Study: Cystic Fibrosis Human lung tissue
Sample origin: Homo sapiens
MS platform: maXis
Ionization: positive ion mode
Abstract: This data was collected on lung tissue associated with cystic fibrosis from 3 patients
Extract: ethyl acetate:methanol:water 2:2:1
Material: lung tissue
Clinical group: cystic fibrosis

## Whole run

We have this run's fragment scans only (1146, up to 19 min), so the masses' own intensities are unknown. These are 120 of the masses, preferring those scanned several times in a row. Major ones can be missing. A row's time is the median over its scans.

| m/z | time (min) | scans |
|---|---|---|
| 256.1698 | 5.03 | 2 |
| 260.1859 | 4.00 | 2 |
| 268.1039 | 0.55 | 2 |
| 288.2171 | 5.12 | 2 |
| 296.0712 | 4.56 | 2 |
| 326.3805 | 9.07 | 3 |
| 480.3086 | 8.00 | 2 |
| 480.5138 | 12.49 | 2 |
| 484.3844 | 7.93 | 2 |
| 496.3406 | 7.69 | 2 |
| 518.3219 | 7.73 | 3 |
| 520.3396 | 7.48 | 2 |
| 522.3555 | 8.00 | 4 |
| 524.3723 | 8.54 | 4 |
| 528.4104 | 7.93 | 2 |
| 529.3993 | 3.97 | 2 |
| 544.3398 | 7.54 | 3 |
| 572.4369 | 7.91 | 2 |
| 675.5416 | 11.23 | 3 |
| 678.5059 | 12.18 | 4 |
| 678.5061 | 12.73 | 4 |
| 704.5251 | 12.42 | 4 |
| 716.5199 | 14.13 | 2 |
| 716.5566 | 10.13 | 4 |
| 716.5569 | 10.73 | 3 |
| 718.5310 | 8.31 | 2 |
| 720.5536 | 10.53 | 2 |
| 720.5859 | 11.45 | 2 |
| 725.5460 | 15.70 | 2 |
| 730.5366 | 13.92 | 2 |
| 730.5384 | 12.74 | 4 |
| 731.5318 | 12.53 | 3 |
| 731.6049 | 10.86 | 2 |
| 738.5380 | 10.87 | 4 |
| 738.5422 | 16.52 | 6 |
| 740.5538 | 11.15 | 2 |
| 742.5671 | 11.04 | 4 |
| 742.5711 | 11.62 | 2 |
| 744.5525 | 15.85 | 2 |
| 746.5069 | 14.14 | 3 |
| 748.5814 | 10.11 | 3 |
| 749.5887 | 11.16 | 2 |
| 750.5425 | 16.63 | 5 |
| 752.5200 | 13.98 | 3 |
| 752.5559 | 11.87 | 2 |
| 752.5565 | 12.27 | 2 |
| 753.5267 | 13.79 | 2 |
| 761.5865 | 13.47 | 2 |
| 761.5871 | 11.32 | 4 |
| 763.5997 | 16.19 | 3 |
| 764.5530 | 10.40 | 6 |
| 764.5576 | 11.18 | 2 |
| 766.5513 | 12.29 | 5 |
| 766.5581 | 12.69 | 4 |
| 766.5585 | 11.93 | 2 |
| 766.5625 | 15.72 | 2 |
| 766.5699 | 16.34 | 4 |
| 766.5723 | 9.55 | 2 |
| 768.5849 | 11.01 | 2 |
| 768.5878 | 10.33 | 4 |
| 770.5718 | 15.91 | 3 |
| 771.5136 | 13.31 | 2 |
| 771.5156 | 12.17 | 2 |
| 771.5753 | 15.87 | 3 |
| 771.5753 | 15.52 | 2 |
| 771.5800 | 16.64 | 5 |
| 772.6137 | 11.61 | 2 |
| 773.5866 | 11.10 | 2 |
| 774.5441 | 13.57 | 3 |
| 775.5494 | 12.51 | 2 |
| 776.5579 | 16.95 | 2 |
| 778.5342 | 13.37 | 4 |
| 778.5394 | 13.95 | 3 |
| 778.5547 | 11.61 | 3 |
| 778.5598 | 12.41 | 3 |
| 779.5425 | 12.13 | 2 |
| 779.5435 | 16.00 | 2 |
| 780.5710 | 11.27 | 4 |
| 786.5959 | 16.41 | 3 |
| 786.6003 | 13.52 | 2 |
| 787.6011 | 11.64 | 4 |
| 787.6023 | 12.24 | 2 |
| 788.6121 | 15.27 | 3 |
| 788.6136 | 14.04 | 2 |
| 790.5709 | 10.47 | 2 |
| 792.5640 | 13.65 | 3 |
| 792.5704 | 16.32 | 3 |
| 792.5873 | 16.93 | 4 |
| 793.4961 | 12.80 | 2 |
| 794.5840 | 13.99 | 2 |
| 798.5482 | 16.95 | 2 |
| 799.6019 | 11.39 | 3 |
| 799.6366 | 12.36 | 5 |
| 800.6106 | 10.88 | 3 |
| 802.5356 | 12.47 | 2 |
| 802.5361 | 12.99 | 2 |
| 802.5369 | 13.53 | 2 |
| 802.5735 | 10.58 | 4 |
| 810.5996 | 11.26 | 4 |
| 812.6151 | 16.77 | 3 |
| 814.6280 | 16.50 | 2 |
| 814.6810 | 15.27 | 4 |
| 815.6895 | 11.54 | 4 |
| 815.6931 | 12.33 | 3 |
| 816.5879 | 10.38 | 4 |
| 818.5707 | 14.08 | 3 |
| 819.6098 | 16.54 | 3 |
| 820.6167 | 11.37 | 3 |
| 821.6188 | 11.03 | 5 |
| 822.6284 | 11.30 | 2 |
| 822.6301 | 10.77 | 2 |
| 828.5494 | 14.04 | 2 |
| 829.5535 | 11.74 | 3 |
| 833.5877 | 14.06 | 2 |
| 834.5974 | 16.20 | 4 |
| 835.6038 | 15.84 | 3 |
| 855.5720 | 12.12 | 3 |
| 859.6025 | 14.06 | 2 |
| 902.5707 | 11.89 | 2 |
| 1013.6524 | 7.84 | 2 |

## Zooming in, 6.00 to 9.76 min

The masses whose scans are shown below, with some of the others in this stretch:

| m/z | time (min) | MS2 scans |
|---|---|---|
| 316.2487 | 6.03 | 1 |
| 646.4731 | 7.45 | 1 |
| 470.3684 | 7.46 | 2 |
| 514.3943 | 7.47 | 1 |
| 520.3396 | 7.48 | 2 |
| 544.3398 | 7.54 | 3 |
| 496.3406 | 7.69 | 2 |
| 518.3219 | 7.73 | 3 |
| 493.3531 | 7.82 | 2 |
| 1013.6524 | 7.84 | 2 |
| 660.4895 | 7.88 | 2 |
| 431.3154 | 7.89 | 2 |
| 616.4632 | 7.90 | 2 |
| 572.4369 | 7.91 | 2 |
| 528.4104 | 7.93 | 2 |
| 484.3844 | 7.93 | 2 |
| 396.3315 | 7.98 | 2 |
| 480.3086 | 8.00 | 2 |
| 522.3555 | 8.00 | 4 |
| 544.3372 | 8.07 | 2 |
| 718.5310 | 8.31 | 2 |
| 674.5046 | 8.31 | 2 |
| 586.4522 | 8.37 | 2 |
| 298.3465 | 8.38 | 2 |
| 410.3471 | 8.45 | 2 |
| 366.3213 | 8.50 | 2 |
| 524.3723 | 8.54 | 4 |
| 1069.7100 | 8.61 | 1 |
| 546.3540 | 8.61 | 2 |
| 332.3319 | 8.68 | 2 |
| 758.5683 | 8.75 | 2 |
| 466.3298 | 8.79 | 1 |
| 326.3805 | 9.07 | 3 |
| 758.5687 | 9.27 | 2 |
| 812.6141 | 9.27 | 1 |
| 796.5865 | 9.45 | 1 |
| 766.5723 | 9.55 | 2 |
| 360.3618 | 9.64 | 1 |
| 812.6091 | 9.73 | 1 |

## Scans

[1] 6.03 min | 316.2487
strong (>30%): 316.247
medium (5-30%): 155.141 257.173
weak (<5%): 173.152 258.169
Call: Ion formula C17H34NO4+; adduct and structure open. (p = 0.92). Class: Fatty Acyls.
Peaks:
- 316.247 precursor
- 258.169 C13H24NO4+
- 257.173 C14H25O4+

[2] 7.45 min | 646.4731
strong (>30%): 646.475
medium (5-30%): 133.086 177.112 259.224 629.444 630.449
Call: Ion formula probably C31H68NO12+. (p = 0.53).
Candidates for C31H64O12 [M+NH4]+, with the chance of each:
- CCCCCCCCCOCCOCCOCCOCCOCCOCCOCCOCCOCCOCCOCCO (0.33)
- other (0.67)
Peaks:
- 646.475 precursor
- 629.444 C31H65O12+
- 177.112 C8H17O4+
- 133.086 C6H13O3+

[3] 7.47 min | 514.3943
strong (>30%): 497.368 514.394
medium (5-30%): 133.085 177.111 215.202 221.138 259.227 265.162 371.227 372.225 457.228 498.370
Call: [M+NH4]+ of C25H52O9; best candidate, uncertain: CCCCCCCCCOCCOCCOCCOCCOCCOCCOCCOCCO. (p = 0.51).
Candidates for C25H52O9 [M+NH4]+, with the chance of each:
- CCCCCCCCCOCCOCCOCCOCCOCCOCCOCCOCCO (0.51)
- other (0.49)
Peaks:
- 514.394 precursor
- 497.368 C25H53O9+
- 372.225 C15H34NO9+
- 371.227 C16H35O9+
- 259.227 C15H31O3+
- 221.138 C10H21O5+
- 215.202 C13H27O2+

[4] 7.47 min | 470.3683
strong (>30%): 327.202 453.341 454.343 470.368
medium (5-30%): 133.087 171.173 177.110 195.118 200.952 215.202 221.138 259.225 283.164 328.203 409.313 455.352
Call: [M+NH4]+ of C23H48O8; best candidate, uncertain: CCCCCCCCCOCCOCCOCCOCCOCCOCCOCCO. (p = 0.51). Class: Organooxygen compounds.
Candidates for C23H48O8 [M+NH4]+, with the chance of each:
- CCCCCCCCCOCCOCCOCCOCCOCCOCCOCCO (0.51)
- other (0.49)
Peaks:
- 470.368 precursor
- 453.341 C23H49O8+
- 327.202 C14H31O8+
- 221.138 C10H21O5+
- 215.202 C13H27O2+
- 195.118 C15H15+
- 133.087 C6H13O3+

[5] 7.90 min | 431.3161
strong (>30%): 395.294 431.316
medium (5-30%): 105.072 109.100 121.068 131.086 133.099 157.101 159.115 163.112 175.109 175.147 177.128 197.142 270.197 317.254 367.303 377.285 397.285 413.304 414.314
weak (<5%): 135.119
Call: Ion formula C27H43O4+; adduct and structure open. (p = 1.00).
Peaks:
- 431.316 precursor
- 414.314 C27H42O3+•
- 413.304 C27H41O3+
- 395.294 C27H39O2+
- 377.285 C27H37O+
- 367.303 C26H39O+
- 270.197 C19H26O+•
- 177.128 C12H17O+
- 163.112 C11H15O+
- 157.101 C12H13+
- 131.086 C10H11+

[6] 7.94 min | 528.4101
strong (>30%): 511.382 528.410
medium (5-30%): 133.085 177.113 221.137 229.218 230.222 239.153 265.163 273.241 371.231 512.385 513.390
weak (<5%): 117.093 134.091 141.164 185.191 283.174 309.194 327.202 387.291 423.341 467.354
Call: Ion C26H58NO9+, likely [M+NH4]+ of C26H54O9; structure open. (p = 0.98). Class: Organooxygen compounds.
Candidates for C26H54O9 [M+NH4]+, with the chance of each:
- CCCCCCCCCCOCCOCCOCCOCCOCCOCCOCCOCCO (0.48)
- CC(C)CCCCCCCOCCOCCOCCOCCOCCOCCOCCOCCO (0.05)
- CCCCCC(CCC)COCCOCCOCCOCCOCCOCCOCCOCCO (0.04)
- other (0.43)
Peaks:
- 528.410 precursor
- 511.382 C26H55O9+
- 371.231 C16H35O9+
- 273.241 C16H33O3+
- 265.163 C12H25O6+
- 229.218 C14H29O2+
- 221.137 C10H21O5+
- 177.113 C8H17O4+
- 133.085 C6H13O3+

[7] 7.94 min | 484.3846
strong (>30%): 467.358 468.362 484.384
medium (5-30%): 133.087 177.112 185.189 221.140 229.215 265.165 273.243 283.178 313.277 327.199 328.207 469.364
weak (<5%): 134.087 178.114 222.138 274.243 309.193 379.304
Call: Ion C24H54NO8+, likely [M+NH4]+ of C24H50O8; structure open. (p = 0.97). Class: Organooxygen compounds.
Candidates for C24H50O8 [M+NH4]+, with the chance of each:
- CCCCCCCCCCOCCOCCOCCOCCOCCOCCOCCO (0.49)
- CC(C)CCCCCCCOCCOCCOCCOCCOCCOCCOCCO (0.10)
- other (0.41)
Peaks:
- 484.384 precursor
- 467.358 C24H51O8+
- 379.304 C20H43O6+
- 265.165 C12H25O6+
- 229.215 C14H29O2+
- 221.140 C10H21O5+
- 185.189 C12H25O+
- 177.112 C8H17O4+
- 133.087 C6H13O3+

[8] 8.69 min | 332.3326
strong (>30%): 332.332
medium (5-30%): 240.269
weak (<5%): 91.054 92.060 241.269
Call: Benzyl-dimethyl-tetradecylammonium, CCCCCCCCCCCCCC[N+](C)(C)Cc1ccccc1 or a close isomer (C23H42N, [M]+). (p = 0.97). Class: Benzene and substituted derivatives.
Peaks:
- 332.332 precursor
- 240.269 C16H34N+
- 91.054 C7H7+

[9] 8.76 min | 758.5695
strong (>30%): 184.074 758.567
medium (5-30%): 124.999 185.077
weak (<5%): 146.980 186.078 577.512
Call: Lipid PC 34:2 (C42H80NO8P, [M+H]+); chains and positions are not fixed. (p = 0.97)

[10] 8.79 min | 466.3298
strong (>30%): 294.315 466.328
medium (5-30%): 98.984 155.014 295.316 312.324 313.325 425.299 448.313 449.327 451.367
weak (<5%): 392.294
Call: Ion C23H49NO6P+, likely [M+H]+ of C23H48NO6P; structure open. (p = 0.96). Class: Glycerophospholipids.
Candidates for C23H48NO6P [M+H]+, with the chance of each:
- CCCCCCCCC=CCCCCCCCCNCCOP(=O)(O)OCC(O)CO (in silico) (0.09)
- other (0.91)
Peaks:
- 466.328 precursor
- 392.294 C20H43NO4P+
- 312.324 C20H42NO+
- 294.315 C20H40N+
- 98.984 H4O4P+

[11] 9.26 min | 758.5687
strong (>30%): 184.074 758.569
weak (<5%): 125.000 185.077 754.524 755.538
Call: PC 34:2, C42H80NO8P, [M+H]+; phosphatidylcholine by its class-specific fragments.

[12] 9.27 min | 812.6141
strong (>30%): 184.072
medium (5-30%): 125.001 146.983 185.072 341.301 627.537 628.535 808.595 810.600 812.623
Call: Ion C46H87NO8P+, likely [M+H]+ of C46H86NO8P; structure open. (p = 0.95). Class: Glycerophospholipids.
Peaks:
- 812.623 precursor
- 627.537 C41H71O4+

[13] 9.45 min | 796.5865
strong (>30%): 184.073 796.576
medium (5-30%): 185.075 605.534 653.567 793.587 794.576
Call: Ion formula C45H83NO8P+; adduct and structure open. (p = 0.99) Class: Glycerophospholipids.

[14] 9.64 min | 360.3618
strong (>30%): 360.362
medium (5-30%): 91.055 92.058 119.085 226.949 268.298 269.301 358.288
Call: Cetalkonium, CCCCCCCCCCCCCCCC[N+](C)(C)Cc1ccccc1 or a close isomer (C25H46N, [M]+). (p = 0.93). Class: Benzene and substituted derivatives.
Peaks:
- 360.362 precursor
- 268.298 C18H38N+
- 119.085 C9H11+
- 91.055 C7H7+

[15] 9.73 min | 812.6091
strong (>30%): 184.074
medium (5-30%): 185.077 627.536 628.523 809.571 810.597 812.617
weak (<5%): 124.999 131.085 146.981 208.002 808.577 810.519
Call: Ion C46H87NO8P+, likely [M+H]+ of C46H86NO8P; structure open. (p = 0.97). Class: Glycerophospholipids.
Peaks:
- 812.617 precursor
- 627.536 C41H71O4+

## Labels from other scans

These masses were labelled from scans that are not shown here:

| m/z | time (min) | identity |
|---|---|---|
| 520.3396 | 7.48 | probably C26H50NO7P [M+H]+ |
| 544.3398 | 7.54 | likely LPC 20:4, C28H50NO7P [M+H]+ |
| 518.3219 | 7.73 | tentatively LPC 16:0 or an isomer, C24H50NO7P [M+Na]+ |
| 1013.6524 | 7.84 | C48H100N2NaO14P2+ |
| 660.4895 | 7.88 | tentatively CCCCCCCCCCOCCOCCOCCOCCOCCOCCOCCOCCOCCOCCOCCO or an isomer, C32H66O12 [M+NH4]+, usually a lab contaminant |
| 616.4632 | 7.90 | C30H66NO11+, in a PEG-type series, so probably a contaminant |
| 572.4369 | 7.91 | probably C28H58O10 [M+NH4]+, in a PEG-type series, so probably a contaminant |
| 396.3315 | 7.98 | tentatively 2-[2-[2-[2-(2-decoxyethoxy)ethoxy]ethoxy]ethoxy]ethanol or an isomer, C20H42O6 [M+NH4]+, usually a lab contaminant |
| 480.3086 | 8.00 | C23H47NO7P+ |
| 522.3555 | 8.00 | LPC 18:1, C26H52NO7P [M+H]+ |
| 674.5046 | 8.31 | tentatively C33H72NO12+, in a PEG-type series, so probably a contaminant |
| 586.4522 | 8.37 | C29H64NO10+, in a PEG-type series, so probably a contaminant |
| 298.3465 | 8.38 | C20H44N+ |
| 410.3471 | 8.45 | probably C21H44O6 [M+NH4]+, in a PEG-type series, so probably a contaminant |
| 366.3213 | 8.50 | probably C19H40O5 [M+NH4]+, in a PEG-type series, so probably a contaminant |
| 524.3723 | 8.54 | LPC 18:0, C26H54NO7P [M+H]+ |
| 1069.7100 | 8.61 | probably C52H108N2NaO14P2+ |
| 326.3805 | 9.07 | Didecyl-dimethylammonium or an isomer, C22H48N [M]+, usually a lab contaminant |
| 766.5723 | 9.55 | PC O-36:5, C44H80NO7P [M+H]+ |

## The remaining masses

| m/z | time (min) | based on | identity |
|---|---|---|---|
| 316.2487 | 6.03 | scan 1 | C17H34NO4+ |
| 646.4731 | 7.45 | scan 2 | tentatively C31H68NO12+, in a PEG-type series, so probably a contaminant |
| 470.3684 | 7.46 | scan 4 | tentatively CCCCCCCCCOCCOCCOCCOCCOCCOCCOCCO, C23H48O8 [M+NH4]+, usually a lab contaminant |
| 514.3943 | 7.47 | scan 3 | tentatively CCCCCCCCCOCCOCCOCCOCCOCCOCCOCCOCCO, C25H52O9 [M+NH4]+, usually a lab contaminant |
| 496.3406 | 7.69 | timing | probably [M+H]+ of the molecule that gives 518.3219 (tentatively LPC 16:0 or an isomer) |
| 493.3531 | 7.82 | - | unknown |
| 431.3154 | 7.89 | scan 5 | C27H43O4+ |
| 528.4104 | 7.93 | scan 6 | probably C26H54O9 [M+NH4]+, in a PEG-type series, so probably a contaminant |
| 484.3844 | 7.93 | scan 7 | probably C24H50O8 [M+NH4]+, in a PEG-type series, so probably a contaminant |
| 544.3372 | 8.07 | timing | probably [M+Na]+ of the molecule that gives 522.3555 (LPC 18:1) |
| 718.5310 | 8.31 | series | probably an ethoxylated polymer, one of a series 44.026 Da apart in neutral mass |
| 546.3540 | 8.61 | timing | probably [M+Na]+ of the molecule that gives 524.3723 (LPC 18:0) |
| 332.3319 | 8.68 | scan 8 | Benzyl-dimethyl-tetradecylammonium or an isomer, C23H42N [M]+, usually a lab contaminant |
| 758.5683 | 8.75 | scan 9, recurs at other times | PC 34:2, C42H80NO8P [M+H]+ (perhaps background, or a peak's tail) |
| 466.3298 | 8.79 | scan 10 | probably C23H48NO6P [M+H]+ |
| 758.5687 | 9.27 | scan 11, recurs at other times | PC 34:2, C42H80NO8P [M+H]+ (perhaps background, or a peak's tail) |
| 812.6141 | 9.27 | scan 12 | probably C46H86NO8P [M+H]+ |
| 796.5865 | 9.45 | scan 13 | C45H83NO8P+ |
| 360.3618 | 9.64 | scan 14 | Cetalkonium or an isomer, C25H46N [M]+, usually a lab contaminant |
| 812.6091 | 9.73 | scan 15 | probably C46H86NO8P [M+H]+ |

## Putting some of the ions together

- At 7.73 min, 2 masses probably come from one molecule, tentatively LPC 16:0 or an isomer (C24H50NO7P): 518.3219 [M+Na]+ and 496.3406 [M+H]+.
- At 8.00 min, 2 masses probably come from one molecule, LPC 18:1 (C26H52NO7P): 522.3555 [M+H]+ and 544.3372 [M+Na]+.
- At 8.54 min, 2 masses probably come from one molecule, LPC 18:0 (C26H54NO7P): 524.3723 [M+H]+ and 546.3540 [M+Na]+.